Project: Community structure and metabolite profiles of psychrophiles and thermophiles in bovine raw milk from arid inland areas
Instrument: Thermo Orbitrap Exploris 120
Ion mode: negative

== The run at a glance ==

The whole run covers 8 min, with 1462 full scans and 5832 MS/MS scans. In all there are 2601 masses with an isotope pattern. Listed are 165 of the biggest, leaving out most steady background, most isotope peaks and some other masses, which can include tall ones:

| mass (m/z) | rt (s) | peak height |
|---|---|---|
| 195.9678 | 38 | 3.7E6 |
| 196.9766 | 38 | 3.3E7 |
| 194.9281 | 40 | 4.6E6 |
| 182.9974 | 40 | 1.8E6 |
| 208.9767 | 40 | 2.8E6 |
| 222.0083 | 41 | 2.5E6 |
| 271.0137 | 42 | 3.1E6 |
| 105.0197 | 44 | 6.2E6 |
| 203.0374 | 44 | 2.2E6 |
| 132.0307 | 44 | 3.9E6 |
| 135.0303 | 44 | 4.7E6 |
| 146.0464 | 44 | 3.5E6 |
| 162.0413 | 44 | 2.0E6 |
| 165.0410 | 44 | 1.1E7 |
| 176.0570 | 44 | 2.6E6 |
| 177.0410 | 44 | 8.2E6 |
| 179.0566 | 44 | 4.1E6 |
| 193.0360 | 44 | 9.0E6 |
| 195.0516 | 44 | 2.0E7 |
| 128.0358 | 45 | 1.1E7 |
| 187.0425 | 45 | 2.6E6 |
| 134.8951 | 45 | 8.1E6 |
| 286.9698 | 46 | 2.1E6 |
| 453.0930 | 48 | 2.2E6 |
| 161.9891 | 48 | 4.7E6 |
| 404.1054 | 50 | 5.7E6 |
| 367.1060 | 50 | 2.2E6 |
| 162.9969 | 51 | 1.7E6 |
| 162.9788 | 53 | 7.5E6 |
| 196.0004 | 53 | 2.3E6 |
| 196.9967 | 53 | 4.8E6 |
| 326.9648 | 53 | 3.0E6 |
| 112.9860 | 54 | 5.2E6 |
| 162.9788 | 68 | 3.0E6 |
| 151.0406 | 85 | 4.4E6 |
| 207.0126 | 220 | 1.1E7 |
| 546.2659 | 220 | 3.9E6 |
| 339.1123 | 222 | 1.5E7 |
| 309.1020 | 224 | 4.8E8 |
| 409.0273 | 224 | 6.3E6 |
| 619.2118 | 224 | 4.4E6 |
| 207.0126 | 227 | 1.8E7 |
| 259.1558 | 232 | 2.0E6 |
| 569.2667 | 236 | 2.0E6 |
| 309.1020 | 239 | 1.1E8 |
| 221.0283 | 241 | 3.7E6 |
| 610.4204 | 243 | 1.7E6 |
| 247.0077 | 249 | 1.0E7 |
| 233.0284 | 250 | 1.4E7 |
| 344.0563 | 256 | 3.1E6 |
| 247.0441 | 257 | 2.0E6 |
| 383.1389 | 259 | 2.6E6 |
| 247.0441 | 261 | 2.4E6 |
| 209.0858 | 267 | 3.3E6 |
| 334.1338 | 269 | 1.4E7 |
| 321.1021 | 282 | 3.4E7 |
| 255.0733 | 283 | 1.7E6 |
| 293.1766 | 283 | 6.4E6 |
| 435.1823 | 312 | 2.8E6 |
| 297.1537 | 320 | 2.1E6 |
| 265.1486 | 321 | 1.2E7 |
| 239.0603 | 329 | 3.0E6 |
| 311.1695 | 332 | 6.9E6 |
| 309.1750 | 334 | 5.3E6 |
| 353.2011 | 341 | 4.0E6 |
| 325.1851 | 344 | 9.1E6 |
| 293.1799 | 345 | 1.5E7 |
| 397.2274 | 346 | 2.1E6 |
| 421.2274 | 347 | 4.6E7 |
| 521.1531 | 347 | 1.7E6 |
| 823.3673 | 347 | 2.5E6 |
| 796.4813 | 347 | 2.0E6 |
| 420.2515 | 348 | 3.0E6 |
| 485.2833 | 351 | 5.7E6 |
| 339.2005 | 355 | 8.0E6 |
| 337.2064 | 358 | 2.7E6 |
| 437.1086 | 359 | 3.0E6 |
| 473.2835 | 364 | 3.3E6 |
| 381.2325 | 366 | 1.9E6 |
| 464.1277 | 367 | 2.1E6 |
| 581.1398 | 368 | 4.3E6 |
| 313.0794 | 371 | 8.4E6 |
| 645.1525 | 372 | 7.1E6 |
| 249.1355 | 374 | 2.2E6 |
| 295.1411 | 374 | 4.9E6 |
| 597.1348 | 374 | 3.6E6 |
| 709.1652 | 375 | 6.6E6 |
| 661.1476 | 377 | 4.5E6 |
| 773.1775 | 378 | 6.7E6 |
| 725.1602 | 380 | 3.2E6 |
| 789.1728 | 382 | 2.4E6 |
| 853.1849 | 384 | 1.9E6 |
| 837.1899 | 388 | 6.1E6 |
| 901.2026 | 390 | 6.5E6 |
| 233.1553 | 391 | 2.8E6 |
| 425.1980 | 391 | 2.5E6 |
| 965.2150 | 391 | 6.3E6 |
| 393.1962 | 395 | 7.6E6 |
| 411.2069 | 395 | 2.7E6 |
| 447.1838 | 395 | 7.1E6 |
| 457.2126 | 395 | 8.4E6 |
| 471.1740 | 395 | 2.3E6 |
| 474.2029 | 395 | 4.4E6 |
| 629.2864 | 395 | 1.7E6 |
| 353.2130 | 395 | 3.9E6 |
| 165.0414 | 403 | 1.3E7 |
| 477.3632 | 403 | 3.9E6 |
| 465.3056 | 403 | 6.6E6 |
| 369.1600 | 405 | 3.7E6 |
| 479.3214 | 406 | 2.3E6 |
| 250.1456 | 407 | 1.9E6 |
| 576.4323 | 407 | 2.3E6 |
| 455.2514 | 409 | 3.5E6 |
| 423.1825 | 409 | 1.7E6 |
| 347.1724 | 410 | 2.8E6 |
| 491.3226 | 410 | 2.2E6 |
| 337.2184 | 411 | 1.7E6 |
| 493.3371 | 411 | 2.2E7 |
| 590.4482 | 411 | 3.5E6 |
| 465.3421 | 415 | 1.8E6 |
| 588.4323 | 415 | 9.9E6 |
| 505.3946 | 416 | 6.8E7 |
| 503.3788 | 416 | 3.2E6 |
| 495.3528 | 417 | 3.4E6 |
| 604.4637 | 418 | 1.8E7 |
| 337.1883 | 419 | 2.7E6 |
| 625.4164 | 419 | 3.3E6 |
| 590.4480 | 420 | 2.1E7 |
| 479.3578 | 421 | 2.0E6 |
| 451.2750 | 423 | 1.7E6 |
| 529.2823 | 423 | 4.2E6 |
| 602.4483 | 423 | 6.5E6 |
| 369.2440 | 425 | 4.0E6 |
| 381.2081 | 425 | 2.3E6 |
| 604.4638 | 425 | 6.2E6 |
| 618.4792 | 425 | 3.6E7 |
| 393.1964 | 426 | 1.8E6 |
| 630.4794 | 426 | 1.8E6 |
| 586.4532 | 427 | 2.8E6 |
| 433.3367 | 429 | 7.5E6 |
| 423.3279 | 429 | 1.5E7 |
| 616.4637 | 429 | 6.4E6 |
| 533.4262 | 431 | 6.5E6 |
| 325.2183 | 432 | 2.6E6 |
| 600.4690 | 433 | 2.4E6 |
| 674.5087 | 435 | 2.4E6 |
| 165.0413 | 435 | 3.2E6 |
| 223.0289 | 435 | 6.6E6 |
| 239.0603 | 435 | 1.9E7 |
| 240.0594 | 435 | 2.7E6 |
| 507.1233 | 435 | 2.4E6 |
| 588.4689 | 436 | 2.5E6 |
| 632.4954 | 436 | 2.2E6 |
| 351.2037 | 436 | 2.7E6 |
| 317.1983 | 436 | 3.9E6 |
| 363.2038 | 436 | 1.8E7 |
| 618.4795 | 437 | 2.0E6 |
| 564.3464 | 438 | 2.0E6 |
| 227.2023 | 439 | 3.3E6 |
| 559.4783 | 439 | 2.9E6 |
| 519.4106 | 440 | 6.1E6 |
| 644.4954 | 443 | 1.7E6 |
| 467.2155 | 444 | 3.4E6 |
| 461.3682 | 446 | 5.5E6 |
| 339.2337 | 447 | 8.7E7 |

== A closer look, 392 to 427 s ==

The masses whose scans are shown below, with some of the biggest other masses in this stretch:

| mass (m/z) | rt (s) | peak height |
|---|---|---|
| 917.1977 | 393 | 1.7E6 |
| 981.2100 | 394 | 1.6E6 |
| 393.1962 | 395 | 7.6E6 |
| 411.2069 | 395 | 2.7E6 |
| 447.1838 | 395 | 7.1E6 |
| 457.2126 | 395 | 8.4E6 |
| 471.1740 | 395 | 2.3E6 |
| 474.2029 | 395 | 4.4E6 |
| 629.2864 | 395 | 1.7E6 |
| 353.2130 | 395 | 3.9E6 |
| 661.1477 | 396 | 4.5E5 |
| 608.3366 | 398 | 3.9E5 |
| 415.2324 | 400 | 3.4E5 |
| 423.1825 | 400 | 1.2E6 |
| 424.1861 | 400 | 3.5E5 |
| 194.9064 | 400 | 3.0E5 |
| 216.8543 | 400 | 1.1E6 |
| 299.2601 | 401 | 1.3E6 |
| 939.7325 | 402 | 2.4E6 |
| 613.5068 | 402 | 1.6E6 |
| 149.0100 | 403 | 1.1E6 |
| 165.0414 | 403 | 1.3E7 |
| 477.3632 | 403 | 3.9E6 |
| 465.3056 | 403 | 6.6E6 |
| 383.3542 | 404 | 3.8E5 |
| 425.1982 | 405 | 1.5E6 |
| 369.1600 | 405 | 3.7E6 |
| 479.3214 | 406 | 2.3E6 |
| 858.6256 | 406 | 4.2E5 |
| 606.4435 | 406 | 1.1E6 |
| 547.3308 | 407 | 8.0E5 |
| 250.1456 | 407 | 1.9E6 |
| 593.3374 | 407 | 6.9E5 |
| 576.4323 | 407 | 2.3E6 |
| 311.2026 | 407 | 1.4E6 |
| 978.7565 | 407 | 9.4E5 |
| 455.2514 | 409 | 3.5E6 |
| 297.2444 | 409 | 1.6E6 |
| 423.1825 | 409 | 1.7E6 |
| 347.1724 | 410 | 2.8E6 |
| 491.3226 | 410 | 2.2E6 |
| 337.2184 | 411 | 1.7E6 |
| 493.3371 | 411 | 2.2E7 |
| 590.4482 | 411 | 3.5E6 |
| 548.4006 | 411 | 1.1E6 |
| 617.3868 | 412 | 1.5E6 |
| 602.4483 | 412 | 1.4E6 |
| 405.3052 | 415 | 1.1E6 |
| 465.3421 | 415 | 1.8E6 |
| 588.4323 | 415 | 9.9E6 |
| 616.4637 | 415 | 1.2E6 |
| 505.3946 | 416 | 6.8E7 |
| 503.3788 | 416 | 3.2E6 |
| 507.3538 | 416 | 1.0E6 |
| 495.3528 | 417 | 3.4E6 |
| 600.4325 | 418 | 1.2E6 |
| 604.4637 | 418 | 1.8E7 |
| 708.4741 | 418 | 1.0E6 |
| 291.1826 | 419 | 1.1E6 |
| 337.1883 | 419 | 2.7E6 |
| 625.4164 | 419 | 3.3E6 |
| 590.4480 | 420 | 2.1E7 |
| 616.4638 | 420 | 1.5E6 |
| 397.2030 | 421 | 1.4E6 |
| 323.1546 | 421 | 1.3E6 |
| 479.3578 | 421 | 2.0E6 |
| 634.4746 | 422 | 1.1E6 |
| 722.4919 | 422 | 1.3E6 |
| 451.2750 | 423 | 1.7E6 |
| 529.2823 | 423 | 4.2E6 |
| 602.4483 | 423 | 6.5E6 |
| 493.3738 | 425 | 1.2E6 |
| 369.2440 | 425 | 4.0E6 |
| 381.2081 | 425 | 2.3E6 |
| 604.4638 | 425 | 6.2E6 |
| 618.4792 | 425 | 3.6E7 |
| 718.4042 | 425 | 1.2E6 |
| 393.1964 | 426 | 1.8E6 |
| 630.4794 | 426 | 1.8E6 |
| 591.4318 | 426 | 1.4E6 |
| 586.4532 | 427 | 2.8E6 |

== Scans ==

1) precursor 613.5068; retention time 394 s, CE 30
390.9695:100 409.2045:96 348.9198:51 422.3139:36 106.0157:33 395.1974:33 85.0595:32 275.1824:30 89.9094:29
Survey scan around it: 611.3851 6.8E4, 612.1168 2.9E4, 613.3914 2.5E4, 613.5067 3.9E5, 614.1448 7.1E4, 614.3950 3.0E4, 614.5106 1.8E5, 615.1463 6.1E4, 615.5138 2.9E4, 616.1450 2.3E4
Best ion formula, uncertain: C36H69O7-. This scan alone may not settle the call.

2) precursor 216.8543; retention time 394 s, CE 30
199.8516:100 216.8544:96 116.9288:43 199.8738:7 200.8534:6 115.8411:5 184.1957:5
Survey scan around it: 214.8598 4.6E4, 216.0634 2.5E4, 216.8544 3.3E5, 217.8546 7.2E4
Likely inorganic or metal-containing ion. Confidence 0.80.

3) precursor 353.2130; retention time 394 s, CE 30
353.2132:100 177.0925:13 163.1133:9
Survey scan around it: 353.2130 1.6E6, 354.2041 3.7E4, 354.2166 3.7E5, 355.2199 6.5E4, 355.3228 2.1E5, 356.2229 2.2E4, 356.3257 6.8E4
Ion C23H29O3-, likely [M-H]- of C23H30O3; structure open. Confidence 1.00.
Candidates for C23H30O3 [M-H]-, with the chance of each: Cc1cc(Cc2cc(C)cc(C(C)(C)C=O)c2O)c(O)c(C(C)(C)C)c1 (in silico) (10%); Cc1cc(C(C)(C)C)cc(Cc2cc(C(C)(C)C)cc(C=O)c2O)c1O (9%); Cc1cc(Cc2cc(C=O)cc(C(C)(C)C)c2O)c(O)c(C(C)(C)C)c1 (in silico) (4%); bis(3-tert-butyl-2-hydroxy-5-methylphenyl)methanone, Cc1cc(C(=O)c2cc(C)cc(C(C)(C)C)c2O)c(O)c(C(C)(C)C)c1 (3%); not listed (74%)
Peaks: 163.1133: C11H15O-; 177.0925: C11H13O2-; 353.2132: precursor

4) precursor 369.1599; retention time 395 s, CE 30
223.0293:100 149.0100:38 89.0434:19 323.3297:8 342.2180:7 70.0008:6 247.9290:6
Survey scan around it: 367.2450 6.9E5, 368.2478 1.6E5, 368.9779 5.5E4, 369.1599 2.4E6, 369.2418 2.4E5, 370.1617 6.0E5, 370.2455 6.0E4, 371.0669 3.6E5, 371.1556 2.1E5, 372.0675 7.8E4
Formula candidates: C15H29O8S- 0.14; C15H31O6P2- 0.11. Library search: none.

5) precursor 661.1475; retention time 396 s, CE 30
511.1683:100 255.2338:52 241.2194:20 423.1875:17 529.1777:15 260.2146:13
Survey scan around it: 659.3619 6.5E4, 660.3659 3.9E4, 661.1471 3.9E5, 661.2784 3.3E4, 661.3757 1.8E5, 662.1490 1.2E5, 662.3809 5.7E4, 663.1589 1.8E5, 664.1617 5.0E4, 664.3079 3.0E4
Formula candidates: C23H33O22- 0.58. If C23H33O22-: assigned product ions: 529.1777 C20H33O16-, 511.1683 C20H31O15-. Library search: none.

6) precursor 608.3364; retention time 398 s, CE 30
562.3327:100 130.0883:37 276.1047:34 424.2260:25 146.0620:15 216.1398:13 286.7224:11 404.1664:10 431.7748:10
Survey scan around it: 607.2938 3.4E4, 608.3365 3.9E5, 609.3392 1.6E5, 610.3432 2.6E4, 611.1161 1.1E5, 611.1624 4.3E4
Neutral losses: CH2O2 to 562.3327. Formula candidates: C32H51NO8P- 0.76; C34H46N3O7- 0.22. If C32H51NO8P-: fragments: 562.3327 C31H49NO6P-, 424.2260 C22H35NO5P-, 404.1664 C21H27NO5P-, 276.1047 C18H14NO2-, 216.1398 C14H18NO-, 146.0620 C9H8NO-, 130.0883 C6H12NO2-. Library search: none.

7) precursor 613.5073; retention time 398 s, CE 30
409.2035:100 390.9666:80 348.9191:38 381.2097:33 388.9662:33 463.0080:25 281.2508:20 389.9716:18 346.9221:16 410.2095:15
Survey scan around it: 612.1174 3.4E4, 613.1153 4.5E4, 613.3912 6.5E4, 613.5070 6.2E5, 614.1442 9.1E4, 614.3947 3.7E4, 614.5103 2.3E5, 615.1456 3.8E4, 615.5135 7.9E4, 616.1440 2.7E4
Best ion formula, uncertain: C36H69O7-. This scan alone may not settle the call. Much of the strong signal is not assigned to this ion.

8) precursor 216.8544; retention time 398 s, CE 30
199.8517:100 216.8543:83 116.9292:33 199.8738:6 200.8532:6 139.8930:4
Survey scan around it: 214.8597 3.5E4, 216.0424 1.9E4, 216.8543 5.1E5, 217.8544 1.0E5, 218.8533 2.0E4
Likely inorganic or metal-containing ion. Confidence 0.80.

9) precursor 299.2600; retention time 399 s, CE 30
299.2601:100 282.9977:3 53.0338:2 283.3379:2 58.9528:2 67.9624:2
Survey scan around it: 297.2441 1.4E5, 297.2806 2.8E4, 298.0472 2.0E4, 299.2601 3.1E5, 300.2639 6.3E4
Ion formula C18H35O3-; adduct and structure open.

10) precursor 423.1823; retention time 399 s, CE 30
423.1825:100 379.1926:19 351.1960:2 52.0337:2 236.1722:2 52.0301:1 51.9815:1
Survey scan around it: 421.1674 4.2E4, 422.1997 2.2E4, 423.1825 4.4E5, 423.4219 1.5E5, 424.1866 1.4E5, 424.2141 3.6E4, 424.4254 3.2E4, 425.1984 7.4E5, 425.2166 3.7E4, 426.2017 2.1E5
Best ion formula, uncertain: C25H27O6-. Confidence 0.87.
Peaks: 379.1926: C24H27O4-; 423.1825: precursor

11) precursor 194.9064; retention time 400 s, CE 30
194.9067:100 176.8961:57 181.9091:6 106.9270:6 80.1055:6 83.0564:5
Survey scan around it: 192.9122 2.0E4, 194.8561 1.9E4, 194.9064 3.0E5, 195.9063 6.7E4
Likely inorganic or metal-containing ion. Confidence 0.65.

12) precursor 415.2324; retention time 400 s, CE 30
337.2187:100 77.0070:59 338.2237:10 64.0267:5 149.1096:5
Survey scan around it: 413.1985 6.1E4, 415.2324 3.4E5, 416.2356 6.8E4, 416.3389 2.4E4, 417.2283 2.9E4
Ion formula C25H35O3S-; adduct and structure open. Confidence 0.92.
Peaks: 77.0070: C2H5OS-; 337.2187: C23H29O2-

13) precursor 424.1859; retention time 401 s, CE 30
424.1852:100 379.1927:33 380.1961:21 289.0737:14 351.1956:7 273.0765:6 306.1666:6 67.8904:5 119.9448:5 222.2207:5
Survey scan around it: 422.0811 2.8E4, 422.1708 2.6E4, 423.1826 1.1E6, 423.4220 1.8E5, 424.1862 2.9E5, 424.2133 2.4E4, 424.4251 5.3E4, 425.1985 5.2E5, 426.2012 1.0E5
Best ion formula, uncertain: C25H27O6-. The selected precursor is its M+1 isotope peak.

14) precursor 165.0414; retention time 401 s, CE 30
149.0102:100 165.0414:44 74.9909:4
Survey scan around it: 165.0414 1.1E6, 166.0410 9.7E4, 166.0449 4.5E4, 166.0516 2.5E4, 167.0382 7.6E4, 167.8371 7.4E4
Formula candidates: C6H13OS2- 0.77. If right, neutral C6H14OS2, [M-H]-. If C6H13OS2-: fragments: 149.0102 C5H9OS2-, 74.9909 C2H3OS-. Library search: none.

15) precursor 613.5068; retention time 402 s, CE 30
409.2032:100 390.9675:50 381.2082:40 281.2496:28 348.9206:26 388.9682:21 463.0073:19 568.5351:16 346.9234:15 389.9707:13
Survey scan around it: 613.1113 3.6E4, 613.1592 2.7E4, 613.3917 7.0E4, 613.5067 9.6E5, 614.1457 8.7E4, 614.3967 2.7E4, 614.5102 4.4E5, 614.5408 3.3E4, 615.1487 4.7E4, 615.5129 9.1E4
Best ion formula, uncertain: C36H69O7-. This scan alone may not settle the call.

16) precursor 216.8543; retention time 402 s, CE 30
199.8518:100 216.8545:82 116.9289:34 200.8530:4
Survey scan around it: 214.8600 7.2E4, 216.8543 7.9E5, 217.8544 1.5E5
Likely inorganic or metal-containing ion. Confidence 0.80.

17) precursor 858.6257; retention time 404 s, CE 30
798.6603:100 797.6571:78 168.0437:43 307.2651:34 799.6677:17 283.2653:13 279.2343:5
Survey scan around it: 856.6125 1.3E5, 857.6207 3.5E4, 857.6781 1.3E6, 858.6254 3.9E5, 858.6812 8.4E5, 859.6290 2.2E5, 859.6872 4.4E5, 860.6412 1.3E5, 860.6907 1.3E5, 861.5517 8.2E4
Best ion formula, uncertain: C47H89NO10P-. The spectrum may be mixed.

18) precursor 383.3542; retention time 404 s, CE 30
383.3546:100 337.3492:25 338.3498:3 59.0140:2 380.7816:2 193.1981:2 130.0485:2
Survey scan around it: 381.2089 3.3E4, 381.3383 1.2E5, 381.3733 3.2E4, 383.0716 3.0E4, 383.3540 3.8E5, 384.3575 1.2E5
Ion formula C24H47O3-; adduct and structure open. Confidence 1.00.
Peaks: 59.0140: C2H3O2-; 337.3492: C23H45O-; 383.3546: precursor

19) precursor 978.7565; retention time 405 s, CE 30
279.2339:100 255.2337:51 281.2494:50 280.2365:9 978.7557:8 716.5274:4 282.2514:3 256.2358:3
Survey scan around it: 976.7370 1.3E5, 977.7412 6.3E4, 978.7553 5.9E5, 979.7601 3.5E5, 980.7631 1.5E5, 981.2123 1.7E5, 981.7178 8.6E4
Ion C57H105NO9P-, likely [M-H]- of C57H106NO9P; structure open. Confidence 0.99.
Candidates for C57H106NO9P [M-H]-, with the chance of each: CCCCCC=CCC=CCCCCCCCC(=O)OC(COC(=O)CCCCCCCCCCCCCCC)COP(=O)(O)OCCNC(=O)CCCCCCCCCC=CCCCCCC (19%); not listed (81%)
Peaks: 255.2337: C16H31O2-; 279.2339: C18H31O2-; 281.2494: C18H33O2-; 978.7557: precursor

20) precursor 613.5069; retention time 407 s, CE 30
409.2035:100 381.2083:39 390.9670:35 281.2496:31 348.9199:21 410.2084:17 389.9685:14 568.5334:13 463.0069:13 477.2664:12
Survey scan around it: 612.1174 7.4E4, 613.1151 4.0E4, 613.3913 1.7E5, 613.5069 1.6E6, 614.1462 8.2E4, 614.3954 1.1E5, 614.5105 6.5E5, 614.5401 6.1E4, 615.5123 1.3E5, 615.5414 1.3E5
Best ion formula, uncertain: C36H69O7-. This scan alone may not settle the call.

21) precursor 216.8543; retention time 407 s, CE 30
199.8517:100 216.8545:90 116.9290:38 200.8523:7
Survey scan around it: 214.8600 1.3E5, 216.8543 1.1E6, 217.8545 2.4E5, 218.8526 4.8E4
Likely inorganic or metal-containing ion. Confidence 0.80.

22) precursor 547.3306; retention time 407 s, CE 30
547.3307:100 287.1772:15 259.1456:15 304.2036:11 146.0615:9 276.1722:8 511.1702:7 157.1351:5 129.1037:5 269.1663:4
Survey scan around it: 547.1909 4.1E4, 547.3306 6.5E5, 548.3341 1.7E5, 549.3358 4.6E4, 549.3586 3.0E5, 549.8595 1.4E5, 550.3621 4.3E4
Ion C32H43N4O4-, likely [M-H]- of C32H44N4O4; structure open. Confidence 0.95. Likely class: Carboxylic acids and derivatives.
Peaks: 129.1037: C6H13N2O-; 146.0615: C9H8NO-; 157.1351: C8H17N2O-; 259.1456: C15H19N2O2-; 269.1663: C17H21N2O-; 276.1722: C15H22N3O2-; 287.1772: C17H23N2O2-; 304.2036: C17H26N3O2-; 547.3307: precursor

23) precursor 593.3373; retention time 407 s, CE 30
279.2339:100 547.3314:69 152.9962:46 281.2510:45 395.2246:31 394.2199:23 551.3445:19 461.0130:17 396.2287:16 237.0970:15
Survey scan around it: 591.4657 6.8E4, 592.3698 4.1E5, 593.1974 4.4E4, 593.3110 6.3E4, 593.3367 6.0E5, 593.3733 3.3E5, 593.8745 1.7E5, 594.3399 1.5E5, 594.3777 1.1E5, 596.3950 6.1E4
Comes out with scan 22, and together they fit one molecule, C32H44N4O4, as [M-H]- there and [M+HCOO]- here. So this ion is probably C33H45N4O6-.
Peaks: 279.2339: C18H31O2-; 395.2246: C25H31O4-; 396.2287: C20H32N2O6-•; 547.3314: C32H43N4O4-

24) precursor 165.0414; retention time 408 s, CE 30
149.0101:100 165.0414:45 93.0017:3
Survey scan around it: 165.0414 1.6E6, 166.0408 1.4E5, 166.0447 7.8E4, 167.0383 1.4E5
Formula candidates: C6H13OS2- 0.77. If right, neutral C6H14OS2, [M-H]-. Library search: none.

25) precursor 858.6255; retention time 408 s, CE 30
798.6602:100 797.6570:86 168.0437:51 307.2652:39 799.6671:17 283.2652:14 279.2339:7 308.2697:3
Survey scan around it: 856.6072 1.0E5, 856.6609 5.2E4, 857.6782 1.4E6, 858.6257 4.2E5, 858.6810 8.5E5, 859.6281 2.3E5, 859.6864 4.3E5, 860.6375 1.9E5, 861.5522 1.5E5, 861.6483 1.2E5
Best ion formula, uncertain: C47H89NO10P-. The spectrum may be mixed.

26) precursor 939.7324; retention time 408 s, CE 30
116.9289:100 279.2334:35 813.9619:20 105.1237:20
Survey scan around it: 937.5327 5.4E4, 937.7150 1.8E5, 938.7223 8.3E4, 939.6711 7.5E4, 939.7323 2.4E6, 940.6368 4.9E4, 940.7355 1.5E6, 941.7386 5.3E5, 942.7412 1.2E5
Best ion formula, uncertain: C58H99O9-.

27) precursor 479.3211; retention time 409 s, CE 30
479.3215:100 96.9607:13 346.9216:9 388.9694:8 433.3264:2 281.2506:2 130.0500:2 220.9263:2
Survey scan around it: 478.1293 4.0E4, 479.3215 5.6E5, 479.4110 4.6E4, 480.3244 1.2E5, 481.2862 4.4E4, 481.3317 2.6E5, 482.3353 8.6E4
Ion C28H47O4S-, likely [M-H]- of C28H48O4S; structure open.

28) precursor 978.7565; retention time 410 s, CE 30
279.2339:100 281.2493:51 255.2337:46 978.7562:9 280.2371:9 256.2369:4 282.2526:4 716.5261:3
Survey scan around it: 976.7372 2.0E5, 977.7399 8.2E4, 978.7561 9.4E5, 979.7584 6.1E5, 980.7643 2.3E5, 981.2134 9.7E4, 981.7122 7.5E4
Ion C57H105NO9P-, likely [M-H]- of C57H106NO9P; structure open. Confidence 0.99.
Candidates for C57H106NO9P [M-H]-, with the chance of each: CCCCCC=CCC=CCCCCCCCC(=O)OC(COC(=O)CCCCCCCCCCCCCCC)COP(=O)(O)OCCNC(=O)CCCCCCCCCC=CCCCCCC (19%); not listed (81%)
Peaks: 255.2337: C16H31O2-; 279.2339: C18H31O2-; 281.2493: C18H33O2-; 978.7562: precursor

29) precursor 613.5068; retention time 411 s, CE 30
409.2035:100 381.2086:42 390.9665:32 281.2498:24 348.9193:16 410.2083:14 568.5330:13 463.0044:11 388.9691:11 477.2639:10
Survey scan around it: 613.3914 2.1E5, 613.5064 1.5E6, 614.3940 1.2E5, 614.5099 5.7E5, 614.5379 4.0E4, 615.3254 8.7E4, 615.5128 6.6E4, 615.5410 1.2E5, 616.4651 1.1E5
Best ion formula, uncertain: C36H69O7-. This scan alone may not settle the call.

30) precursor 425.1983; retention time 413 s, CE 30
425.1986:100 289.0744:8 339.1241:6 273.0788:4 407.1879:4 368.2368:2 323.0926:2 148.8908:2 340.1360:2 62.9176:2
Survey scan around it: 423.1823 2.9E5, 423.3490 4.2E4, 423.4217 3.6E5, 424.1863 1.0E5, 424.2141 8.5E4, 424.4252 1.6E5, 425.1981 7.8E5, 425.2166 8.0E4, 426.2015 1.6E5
Ion formula C25H29O6-; adduct and structure open. This scan alone may not settle the call.

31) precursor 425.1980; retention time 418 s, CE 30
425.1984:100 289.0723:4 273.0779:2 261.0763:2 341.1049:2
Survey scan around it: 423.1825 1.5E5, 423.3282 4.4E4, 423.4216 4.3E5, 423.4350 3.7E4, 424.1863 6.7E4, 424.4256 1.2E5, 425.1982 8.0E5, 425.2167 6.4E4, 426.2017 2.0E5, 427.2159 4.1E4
Best ion formula, uncertain: C25H29O6-. Confidence 0.86.
Peaks: 273.0779: C15H13O5-; 289.0723: C15H13O6-; 341.1049: C19H17O6-; 425.1984: precursor

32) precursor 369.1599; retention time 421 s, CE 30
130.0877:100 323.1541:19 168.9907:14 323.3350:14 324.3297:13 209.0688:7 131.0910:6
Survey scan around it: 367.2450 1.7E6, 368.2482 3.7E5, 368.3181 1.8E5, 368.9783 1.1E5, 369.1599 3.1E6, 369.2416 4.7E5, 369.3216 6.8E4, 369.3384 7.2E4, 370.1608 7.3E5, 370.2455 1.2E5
Neutral losses: CH2O2 to 323.1541. No confident formula. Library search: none.

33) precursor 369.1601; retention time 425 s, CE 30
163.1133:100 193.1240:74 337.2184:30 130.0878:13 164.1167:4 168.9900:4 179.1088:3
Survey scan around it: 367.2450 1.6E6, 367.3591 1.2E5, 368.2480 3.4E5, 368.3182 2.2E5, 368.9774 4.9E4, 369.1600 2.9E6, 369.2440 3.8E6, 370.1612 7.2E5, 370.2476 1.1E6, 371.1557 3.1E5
No confident formula. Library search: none. The spectrum may be mixed.

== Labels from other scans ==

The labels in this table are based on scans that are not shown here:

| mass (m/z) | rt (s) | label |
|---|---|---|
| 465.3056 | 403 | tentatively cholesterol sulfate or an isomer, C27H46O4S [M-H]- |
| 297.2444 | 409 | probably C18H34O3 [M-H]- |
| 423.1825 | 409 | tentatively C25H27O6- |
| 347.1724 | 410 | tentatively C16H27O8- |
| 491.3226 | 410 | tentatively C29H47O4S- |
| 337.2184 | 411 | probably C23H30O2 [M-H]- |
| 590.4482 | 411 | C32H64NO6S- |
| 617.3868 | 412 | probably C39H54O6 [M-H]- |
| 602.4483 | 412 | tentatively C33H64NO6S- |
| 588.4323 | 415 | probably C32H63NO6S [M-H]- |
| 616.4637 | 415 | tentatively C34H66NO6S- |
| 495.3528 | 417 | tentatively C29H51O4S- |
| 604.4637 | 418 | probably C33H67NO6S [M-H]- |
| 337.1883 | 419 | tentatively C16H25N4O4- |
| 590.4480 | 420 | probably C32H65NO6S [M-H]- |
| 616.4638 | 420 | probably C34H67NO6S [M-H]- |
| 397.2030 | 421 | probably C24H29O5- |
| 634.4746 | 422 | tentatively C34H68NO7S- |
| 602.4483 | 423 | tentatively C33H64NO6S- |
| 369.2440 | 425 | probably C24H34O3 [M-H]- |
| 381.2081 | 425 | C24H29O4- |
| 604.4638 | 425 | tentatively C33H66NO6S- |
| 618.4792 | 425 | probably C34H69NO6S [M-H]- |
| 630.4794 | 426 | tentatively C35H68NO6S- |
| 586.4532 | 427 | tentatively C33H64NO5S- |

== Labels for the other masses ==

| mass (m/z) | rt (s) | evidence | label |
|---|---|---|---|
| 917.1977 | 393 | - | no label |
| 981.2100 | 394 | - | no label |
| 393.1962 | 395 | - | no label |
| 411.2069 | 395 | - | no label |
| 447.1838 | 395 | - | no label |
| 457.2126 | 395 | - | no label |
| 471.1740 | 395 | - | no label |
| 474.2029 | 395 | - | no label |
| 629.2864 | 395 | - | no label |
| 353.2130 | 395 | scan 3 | probably C23H30O3 [M-H]- |
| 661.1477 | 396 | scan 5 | no label |
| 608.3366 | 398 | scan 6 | no label |
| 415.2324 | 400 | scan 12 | C25H35O3S- |
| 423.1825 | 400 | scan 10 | tentatively C25H27O6- |
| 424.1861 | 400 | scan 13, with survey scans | probably an isotope peak of 423.1825 |
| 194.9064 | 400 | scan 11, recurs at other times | probably an inorganic or metal-containing ion (perhaps background, or a peak's tail) |
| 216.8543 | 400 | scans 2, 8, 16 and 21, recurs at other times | probably an inorganic or metal-containing ion (perhaps background, or a peak's tail) |
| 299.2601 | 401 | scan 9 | probably C18H35O3- |
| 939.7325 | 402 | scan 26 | tentatively C58H99O9- |
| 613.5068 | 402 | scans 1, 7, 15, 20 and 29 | tentatively C36H69O7- |
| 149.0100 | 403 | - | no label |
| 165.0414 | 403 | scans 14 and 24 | no label |
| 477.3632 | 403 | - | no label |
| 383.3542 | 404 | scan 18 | C24H47O3- |
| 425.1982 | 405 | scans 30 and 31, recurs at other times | probably C25H29O6- (perhaps background, or a peak's tail) |
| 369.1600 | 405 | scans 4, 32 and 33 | no label |
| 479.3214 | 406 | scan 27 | probably C28H48O4S [M-H]- |
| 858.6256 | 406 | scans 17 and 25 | tentatively C47H89NO10P- (the spectrum may be mixed) |
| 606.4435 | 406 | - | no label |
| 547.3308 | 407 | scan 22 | probably C32H44N4O4 [M-H]- |
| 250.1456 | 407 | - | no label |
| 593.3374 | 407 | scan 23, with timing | probably [M+HCOO]- of the molecule that gives 547.3308 (C32H44N4O4) |
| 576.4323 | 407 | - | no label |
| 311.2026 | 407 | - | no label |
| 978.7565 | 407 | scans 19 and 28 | probably C57H106NO9P [M-H]- |
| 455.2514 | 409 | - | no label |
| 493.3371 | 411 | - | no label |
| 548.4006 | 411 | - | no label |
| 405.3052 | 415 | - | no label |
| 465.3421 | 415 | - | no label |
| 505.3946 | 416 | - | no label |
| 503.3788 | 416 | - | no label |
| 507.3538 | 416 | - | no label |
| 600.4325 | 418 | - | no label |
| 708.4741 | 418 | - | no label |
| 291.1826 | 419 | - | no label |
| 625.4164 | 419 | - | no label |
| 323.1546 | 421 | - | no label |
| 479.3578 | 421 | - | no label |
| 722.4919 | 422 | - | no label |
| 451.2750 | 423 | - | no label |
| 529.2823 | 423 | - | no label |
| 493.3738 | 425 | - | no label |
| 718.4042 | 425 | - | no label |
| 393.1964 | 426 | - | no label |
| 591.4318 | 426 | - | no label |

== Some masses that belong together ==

- At 407 s, 2 masses probably come from one molecule, C32H44N4O4: 547.3308 [M-H]- and 593.3374 [M+HCOO]-.